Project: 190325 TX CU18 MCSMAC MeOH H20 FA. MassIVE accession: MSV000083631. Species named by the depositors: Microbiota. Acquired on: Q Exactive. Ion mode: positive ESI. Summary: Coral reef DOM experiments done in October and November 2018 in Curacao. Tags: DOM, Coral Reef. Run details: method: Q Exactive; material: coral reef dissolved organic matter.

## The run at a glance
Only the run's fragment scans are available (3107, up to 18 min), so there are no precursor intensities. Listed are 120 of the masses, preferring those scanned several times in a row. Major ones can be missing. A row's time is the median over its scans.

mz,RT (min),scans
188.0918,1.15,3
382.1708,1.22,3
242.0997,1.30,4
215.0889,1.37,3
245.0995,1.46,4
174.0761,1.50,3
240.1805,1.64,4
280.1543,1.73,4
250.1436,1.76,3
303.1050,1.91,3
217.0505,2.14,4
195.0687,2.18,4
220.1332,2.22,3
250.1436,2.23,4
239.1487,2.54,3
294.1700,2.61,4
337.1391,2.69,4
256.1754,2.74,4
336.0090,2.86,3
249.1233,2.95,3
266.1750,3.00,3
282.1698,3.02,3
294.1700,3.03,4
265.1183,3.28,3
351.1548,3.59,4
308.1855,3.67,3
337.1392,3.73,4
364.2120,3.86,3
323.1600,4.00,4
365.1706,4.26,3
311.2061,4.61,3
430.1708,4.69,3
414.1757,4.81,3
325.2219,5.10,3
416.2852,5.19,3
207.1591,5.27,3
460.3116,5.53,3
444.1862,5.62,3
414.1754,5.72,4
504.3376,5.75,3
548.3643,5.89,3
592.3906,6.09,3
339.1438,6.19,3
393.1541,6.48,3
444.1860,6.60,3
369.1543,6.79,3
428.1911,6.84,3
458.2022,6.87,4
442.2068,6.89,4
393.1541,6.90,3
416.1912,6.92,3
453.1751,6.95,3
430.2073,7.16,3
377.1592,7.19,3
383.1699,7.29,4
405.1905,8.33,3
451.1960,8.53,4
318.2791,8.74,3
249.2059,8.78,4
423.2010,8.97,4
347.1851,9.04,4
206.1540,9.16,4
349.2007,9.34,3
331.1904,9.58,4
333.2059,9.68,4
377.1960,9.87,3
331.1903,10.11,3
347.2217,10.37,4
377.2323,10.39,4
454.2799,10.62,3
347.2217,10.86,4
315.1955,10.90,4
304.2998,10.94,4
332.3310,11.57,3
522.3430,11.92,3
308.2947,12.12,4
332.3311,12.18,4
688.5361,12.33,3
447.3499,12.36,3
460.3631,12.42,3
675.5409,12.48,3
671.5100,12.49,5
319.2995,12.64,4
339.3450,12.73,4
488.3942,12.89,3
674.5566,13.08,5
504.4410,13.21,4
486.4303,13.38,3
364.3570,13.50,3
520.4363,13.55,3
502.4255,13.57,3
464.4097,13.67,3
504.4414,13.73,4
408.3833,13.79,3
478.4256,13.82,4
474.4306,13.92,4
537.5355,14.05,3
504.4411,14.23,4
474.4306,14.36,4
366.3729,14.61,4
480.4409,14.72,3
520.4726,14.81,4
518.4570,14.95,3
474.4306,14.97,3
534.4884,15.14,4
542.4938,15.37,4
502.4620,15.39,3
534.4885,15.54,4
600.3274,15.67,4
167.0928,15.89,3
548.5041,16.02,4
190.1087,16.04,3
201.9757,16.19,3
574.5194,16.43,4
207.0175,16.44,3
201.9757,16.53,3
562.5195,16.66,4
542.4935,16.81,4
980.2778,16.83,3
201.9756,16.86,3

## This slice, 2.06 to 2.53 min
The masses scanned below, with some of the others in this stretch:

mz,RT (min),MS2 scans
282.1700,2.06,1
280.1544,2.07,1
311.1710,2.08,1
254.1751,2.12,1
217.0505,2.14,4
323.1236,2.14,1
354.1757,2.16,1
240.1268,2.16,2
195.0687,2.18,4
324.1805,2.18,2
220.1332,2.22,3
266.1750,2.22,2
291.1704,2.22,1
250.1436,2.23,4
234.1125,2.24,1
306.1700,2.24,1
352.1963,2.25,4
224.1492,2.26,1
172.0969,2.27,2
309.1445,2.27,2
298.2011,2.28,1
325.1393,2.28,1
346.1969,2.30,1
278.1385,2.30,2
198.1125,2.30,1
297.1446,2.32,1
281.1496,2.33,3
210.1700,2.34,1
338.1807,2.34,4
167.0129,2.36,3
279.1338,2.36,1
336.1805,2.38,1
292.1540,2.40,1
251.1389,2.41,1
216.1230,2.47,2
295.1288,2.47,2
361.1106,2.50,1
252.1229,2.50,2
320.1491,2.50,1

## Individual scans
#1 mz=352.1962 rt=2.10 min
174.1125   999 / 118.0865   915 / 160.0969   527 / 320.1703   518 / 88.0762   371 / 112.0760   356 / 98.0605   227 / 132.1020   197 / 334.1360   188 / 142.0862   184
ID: Likely formula C15H29NO8 ([M+H]+, ion C15H30NO8+). Confidence 0.97. Class: Organooxygen compounds.
Peaks: 88.0762 C4H10NO+; 98.0605 C5H8NO+; 112.0760 C6H10NO+; 118.0865 C5H12NO2+; 132.1020 C6H14NO2+; 142.0862 C7H12NO2+; 160.0969 C7H14NO3+; 174.1125 C8H16NO3+; 320.1703 C14H26NO7+

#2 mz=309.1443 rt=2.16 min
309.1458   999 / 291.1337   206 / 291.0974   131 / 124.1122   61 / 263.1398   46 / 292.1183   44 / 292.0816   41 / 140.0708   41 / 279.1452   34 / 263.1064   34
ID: Ion formula C15H21N2O5+; adduct and structure open. Confidence 0.98.
Peaks: 124.1122 C8H14N+; 140.0708 C7H10NO2+; 263.1398 C14H19N2O3+; 291.1337 C15H19N2O4+; 292.1183 C15H18NO5+; 309.1458 C15H21N2O5+ (precursor)

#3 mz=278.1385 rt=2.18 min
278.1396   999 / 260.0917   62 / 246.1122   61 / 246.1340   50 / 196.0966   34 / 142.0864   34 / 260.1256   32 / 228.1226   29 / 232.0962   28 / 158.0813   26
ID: Likely formula C15H19NO4 ([M+H]+, ion C15H20NO4+). Confidence 0.76.
Peaks: 142.0864 C7H12NO2+; 158.0813 C7H12NO3+; 196.0966 C10H14NO3+; 228.1226 C11H18NO4+; 246.1122 C14H16NO3+; 278.1396 C15H20NO4+ (precursor)

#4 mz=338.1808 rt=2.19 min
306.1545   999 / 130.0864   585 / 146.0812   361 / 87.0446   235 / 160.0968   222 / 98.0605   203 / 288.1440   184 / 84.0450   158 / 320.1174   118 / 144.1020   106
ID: Likely formula C14H27NO8 ([M+H]+, ion C14H28NO8+). Confidence 0.99. Class: Organooxygen compounds.
Peaks: 84.0450 C4H6NO+; 87.0446 C4H7O2+; 98.0605 C5H8NO+; 130.0864 C6H12NO2+; 144.1020 C7H14NO2+; 146.0812 C6H12NO3+; 160.0968 C7H14NO3+; 288.1440 C13H22NO6+; 306.1545 C13H24NO7+

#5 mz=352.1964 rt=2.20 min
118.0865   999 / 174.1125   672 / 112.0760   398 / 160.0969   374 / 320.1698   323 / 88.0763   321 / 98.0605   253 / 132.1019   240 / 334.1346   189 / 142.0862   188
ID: Likely formula C15H29NO8 ([M+H]+, ion C15H30NO8+). Confidence 0.97. Class: Organooxygen compounds.
Peaks: 88.0763 C4H10NO+; 98.0605 C5H8NO+; 112.0760 C6H10NO+; 118.0865 C5H12NO2+; 132.1019 C6H14NO2+; 142.0862 C7H12NO2+; 160.0969 C7H14NO3+; 174.1125 C8H16NO3+

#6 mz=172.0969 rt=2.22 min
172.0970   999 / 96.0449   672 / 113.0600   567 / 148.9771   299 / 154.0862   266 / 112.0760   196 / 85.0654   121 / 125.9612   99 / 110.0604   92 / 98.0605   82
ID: Ion formula C8H14NO3+; adduct and structure open. Confidence 0.99.
Peaks: 85.0654 C5H9O+; 96.0449 C5H6NO+; 98.0605 C5H8NO+; 110.0604 C6H8NO+; 112.0760 C6H10NO+; 113.0600 C6H9O2+; 154.0862 C8H12NO2+; 172.0970 C8H14NO3+ (precursor)

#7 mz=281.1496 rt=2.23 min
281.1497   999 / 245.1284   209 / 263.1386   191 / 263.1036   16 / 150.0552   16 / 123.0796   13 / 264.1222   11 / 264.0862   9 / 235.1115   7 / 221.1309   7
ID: Ion formula C14H21N2O4+; adduct and structure open. Confidence 0.99.
Peaks: 150.0552 C8H8NO2+; 245.1284 C14H17N2O2+; 281.1497 C14H21N2O4+ (precursor)
Candidates for C14H20N2O4 [M+H]+, with the chance of each: NCCCC(NC(Cc1ccccc1)C(=O)O)C(=O)O (0.16); 2,5-bis(propylamino)terephthalic acid, CCCNc1cc(C(=O)O)c(NCCC)cc1C(=O)O (0.09); something else (0.75)

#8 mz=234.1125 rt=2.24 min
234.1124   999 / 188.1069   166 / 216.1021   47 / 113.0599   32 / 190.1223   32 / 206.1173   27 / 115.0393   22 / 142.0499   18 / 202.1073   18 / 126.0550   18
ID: Ion formula C13H16NO3+; adduct and structure open. Confidence 1.00.
Peaks: 113.0599 C6H9O2+; 115.0393 C5H7O3+; 126.0550 C6H8NO2+; 142.0499 C6H8NO3+; 188.1069 C12H14NO+; 190.1223 C12H16NO+; 206.1173 C12H16NO2+; 216.1021 C13H14NO2+; 234.1124 C13H16NO3+ (precursor)

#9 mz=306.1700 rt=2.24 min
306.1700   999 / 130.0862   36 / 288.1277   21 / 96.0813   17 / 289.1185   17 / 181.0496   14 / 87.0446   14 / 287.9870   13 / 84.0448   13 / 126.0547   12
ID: Ion formula C17H24NO4+; adduct and structure open. Confidence 0.94.
Peaks: 84.0448 C4H6NO+; 87.0446 C4H7O2+; 96.0813 C6H10N+; 126.0547 C6H8NO2+; 130.0862 C6H12NO2+; 181.0496 C9H9O4+; 306.1700 C17H24NO4+ (precursor)

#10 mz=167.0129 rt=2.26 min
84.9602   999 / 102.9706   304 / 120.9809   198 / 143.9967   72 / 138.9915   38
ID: Reads as inorganic or metal-containing ion. Confidence 0.80.

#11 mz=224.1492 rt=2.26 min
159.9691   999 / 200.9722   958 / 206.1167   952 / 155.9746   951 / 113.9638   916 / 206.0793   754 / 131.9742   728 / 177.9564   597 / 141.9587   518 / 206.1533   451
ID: No formula scored well. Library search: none.

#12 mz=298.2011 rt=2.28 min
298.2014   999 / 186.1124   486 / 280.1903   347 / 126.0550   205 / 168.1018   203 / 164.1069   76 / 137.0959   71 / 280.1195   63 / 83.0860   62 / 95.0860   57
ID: Ion formula C16H28NO4+; adduct and structure open. Confidence 1.00.
Peaks: 83.0860 C6H11+; 95.0860 C7H11+; 126.0550 C6H8NO2+; 137.0959 C9H13O+; 164.1069 C10H14NO+; 168.1018 C9H14NO2+; 186.1124 C9H16NO3+; 298.2014 C16H28NO4+ (precursor)

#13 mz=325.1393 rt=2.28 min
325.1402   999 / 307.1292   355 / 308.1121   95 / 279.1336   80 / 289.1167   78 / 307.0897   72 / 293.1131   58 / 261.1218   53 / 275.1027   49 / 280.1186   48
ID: Ion formula C15H21N2O6+; adduct and structure open. Confidence 0.99.
Peaks: 275.1027 C14H15N2O4+; 279.1336 C14H19N2O4+; 280.1186 C14H18NO5+; 293.1131 C14H17N2O5+; 307.1292 C15H19N2O5+; 325.1402 C15H21N2O6+ (precursor)

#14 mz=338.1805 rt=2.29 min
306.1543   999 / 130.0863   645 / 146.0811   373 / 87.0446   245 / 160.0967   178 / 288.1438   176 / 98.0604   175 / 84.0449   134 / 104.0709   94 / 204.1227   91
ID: Likely formula C14H27NO8 ([M+H]+, ion C14H28NO8+). Confidence 0.99. Class: Organooxygen compounds.
Peaks: 84.0449 C4H6NO+; 87.0446 C4H7O2+; 98.0604 C5H8NO+; 104.0709 C4H10NO2+; 130.0863 C6H12NO2+; 146.0811 C6H12NO3+; 160.0967 C7H14NO3+; 204.1227 C9H18NO4+

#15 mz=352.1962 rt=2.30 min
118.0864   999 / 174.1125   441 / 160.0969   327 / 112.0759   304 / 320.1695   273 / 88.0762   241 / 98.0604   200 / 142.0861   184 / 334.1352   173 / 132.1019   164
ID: Likely formula C15H29NO8 ([M+H]+, ion C15H30NO8+). Confidence 0.97. Class: Organooxygen compounds.
Peaks: 88.0762 C4H10NO+; 98.0604 C5H8NO+; 112.0759 C6H10NO+; 118.0864 C5H12NO2+; 132.1019 C6H14NO2+; 142.0861 C7H12NO2+; 160.0969 C7H14NO3+; 174.1125 C8H16NO3+

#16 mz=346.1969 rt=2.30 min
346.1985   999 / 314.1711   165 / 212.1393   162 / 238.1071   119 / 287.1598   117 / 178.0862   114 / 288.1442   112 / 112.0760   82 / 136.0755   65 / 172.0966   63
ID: Tentative composition C15H28N3O6+. Confidence 0.75.
Peaks: 112.0760 C6H10NO+; 136.0755 C8H10NO+; 172.0966 C8H14NO3+; 178.0862 C10H12NO2+; 212.1393 C10H18N3O2+; 238.1071 C12H16NO4+; 288.1442 C13H22NO6+; 314.1711 C14H24N3O5+; 346.1985 C15H28N3O6+ (precursor)

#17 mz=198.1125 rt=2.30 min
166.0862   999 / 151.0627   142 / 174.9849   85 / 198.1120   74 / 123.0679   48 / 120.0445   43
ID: Ion formula C10H16NO3+; adduct and structure open. Confidence 1.00.
Peaks: 120.0445 C7H6NO+; 151.0627 C8H9NO2+•; 166.0862 C9H12NO2+; 198.1120 C10H16NO3+ (precursor)

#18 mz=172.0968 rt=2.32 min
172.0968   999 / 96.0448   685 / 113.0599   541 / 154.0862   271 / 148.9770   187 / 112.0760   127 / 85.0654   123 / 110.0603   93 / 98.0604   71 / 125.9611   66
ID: Ion formula C8H14NO3+; adduct and structure open. Confidence 0.99.
Peaks: 85.0654 C5H9O+; 96.0448 C5H6NO+; 98.0604 C5H8NO+; 110.0603 C6H8NO+; 112.0760 C6H10NO+; 113.0599 C6H9O2+; 154.0862 C8H12NO2+; 172.0968 C8H14NO3+ (precursor)

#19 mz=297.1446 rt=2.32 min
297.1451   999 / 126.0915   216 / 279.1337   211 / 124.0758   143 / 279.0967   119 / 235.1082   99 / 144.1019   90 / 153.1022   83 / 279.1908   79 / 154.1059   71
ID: Ion formula C14H21N2O5+; adduct and structure open. Confidence 0.95.
Peaks: 124.0758 C7H10NO+; 126.0915 C7H12NO+; 144.1019 C7H14NO2+; 153.1022 C8H13N2O+; 235.1082 C12H15N2O3+; 279.1337 C14H19N2O4+; 297.1451 C14H21N2O5+ (precursor)

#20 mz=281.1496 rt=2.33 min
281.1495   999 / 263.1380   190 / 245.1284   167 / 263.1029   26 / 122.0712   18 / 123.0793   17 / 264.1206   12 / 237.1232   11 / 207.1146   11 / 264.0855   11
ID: Tentative composition C14H21N2O4+. The call may need more than this one scan.

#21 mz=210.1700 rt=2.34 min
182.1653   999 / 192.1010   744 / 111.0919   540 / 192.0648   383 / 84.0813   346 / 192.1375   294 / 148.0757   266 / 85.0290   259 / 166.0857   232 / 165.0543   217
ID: Fragments with one fitting formula: 111.0919 C6H11N2+. No formula scored well. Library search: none.

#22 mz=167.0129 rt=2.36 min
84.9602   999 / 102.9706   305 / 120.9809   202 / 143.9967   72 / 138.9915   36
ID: Reads as inorganic or metal-containing ion. Confidence 0.80.

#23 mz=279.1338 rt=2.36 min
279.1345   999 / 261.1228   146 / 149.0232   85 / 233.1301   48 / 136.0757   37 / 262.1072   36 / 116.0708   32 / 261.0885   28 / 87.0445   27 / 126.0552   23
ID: Ion formula C14H19N2O4+; adduct and structure open. Confidence 0.99.
Peaks: 87.0445 C4H7O2+; 116.0708 C5H10NO2+; 126.0552 C6H8NO2+; 136.0757 C8H10NO+; 149.0232 C8H5O3+; 262.1072 C14H16NO4+; 279.1345 C14H19N2O4+ (precursor)

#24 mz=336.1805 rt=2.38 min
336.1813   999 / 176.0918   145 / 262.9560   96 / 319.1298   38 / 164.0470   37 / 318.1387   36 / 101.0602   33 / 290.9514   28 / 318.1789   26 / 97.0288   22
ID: Tentative composition C18H26NO5+. The call may need more than this one scan.

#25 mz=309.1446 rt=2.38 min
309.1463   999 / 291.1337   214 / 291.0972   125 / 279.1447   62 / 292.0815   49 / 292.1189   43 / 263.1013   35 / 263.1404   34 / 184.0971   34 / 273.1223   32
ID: Ion formula C15H21N2O5+; adduct and structure open. Confidence 0.98.
Peaks: 184.0971 C9H14NO3+; 263.1404 C14H19N2O3+; 291.1337 C15H19N2O4+; 292.1189 C15H18NO5+; 309.1463 C15H21N2O5+ (precursor)

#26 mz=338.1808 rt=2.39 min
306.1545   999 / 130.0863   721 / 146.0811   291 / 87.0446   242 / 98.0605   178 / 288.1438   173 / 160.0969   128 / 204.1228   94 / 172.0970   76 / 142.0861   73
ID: Likely formula C14H27NO8 ([M+H]+, ion C14H28NO8+). Confidence 1.00. Class: Organooxygen compounds.
Peaks: 87.0446 C4H7O2+; 98.0605 C5H8NO+; 130.0863 C6H12NO2+; 142.0861 C7H12NO2+; 146.0811 C6H12NO3+; 160.0969 C7H14NO3+; 172.0970 C8H14NO3+; 204.1228 C9H18NO4+; 306.1545 C13H24NO7+

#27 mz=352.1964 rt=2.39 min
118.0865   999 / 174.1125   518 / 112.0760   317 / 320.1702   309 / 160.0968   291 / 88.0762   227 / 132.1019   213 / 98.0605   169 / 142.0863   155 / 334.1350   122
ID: Likely formula C15H29NO8 ([M+H]+, ion C15H30NO8+). Confidence 0.96. Class: Organooxygen compounds.
Peaks: 88.0762 C4H10NO+; 98.0605 C5H8NO+; 112.0760 C6H10NO+; 118.0865 C5H12NO2+; 132.1019 C6H14NO2+; 142.0863 C7H12NO2+; 160.0968 C7H14NO3+; 174.1125 C8H16NO3+; 320.1702 C14H26NO7+

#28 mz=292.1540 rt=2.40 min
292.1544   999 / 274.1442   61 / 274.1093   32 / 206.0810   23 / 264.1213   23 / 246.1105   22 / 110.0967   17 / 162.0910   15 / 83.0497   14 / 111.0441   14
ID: Ion formula C16H22NO4+; adduct and structure open. Confidence 0.96.
Peaks: 83.0497 C5H7O+; 110.0967 C7H12N+; 111.0441 C6H7O2+; 162.0910 C10H12NO+; 206.0810 C11H12NO3+; 274.1442 C16H20NO3+; 292.1544 C16H22NO4+ (precursor)

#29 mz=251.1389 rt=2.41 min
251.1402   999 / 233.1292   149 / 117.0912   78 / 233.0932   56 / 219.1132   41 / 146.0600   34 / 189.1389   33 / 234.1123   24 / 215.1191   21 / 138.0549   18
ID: Ion formula C13H19N2O3+; adduct and structure open. Confidence 0.98.
Peaks: 117.0912 C6H13O2+; 138.0549 C7H8NO2+; 146.0600 C9H8NO+; 189.1389 C12H17N2+; 215.1191 C13H15N2O+; 219.1132 C12H15N2O2+; 233.1292 C13H17N2O2+; 234.1123 C13H16NO3+; 251.1402 C13H19N2O3+ (precursor)

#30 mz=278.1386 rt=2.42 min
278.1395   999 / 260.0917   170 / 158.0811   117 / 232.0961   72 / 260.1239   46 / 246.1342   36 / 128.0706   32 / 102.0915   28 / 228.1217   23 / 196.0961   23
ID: Tentative composition C15H20NO4+. The call may need more than this one scan.

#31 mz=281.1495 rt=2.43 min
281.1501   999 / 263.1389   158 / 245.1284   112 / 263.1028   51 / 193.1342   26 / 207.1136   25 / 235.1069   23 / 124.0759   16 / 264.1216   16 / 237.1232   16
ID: Ion formula C14H21N2O4+; adduct and structure open. A better scan would help confirm this. Confidence 0.95.
Peaks: 124.0759 C7H10NO+; 193.1342 C11H17N2O+; 207.1136 C11H15N2O2+; 237.1232 C12H17N2O3+; 245.1284 C14H17N2O2+; 263.1389 C14H19N2O3+; 281.1501 C14H21N2O4+ (precursor)

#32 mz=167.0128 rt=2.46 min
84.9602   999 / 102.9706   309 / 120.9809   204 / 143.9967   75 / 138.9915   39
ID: Reads as inorganic or metal-containing ion. Confidence 0.80.

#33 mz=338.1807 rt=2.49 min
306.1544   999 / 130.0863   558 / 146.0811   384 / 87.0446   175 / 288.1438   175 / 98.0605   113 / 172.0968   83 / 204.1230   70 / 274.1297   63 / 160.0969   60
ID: Likely formula C14H27NO8 ([M+H]+, ion C14H28NO8+). Confidence 1.00. Class: Organooxygen compounds.
Peaks: 87.0446 C4H7O2+; 98.0605 C5H8NO+; 130.0863 C6H12NO2+; 146.0811 C6H12NO3+; 160.0969 C7H14NO3+; 172.0968 C8H14NO3+; 204.1230 C9H18NO4+; 274.1297 C12H20NO6+

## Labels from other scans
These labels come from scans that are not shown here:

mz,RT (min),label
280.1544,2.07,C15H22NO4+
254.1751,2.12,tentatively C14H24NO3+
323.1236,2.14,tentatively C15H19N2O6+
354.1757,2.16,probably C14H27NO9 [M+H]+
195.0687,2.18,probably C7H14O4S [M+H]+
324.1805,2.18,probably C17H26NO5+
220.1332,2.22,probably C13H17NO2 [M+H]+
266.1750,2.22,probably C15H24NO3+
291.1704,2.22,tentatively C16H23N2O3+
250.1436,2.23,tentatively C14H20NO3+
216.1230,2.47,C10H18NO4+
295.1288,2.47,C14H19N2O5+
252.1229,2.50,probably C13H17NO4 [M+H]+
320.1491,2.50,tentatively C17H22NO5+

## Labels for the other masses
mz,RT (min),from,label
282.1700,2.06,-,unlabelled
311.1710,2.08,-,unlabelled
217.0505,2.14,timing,probably [M+Na]+ of the molecule that gives 195.0687 (C7H14O4S)
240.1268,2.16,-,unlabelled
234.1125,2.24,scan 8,C13H16NO3+
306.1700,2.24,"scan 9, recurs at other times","C17H24NO4+ (perhaps background, or a peak's tail)"
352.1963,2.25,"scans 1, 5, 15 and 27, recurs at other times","probably C15H29NO8 [M+H]+ (perhaps background, or a peak's tail)"
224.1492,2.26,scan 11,unlabelled
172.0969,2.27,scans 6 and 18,C8H14NO3+
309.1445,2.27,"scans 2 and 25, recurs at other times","C15H21N2O5+ (perhaps background, or a peak's tail)"
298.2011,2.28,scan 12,C16H28NO4+
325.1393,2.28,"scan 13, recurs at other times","C15H21N2O6+ (perhaps background, or a peak's tail)"
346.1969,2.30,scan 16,tentatively C15H28N3O6+
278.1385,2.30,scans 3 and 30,probably C15H19NO4 [M+H]+
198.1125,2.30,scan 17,C10H16NO3+
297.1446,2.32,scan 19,C14H21N2O5+
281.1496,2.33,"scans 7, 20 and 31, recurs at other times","C14H21N2O4+ (perhaps background, or a peak's tail)"
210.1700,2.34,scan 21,unlabelled
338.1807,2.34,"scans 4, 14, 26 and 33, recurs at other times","probably C14H27NO8 [M+H]+ (perhaps background, or a peak's tail)"
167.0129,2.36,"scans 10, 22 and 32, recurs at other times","probably an inorganic or metal-containing ion (perhaps background, or a peak's tail)"
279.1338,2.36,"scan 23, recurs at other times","C14H19N2O4+ (perhaps background, or a peak's tail)"
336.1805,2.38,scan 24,tentatively C18H26NO5+
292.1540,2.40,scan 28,C16H22NO4+
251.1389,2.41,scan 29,C13H19N2O3+
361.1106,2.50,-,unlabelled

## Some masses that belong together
- At 2.18 min, 2 masses probably come from one molecule, C7H14O4S: 195.0687 [M+H]+ and 217.0505 [M+Na]+.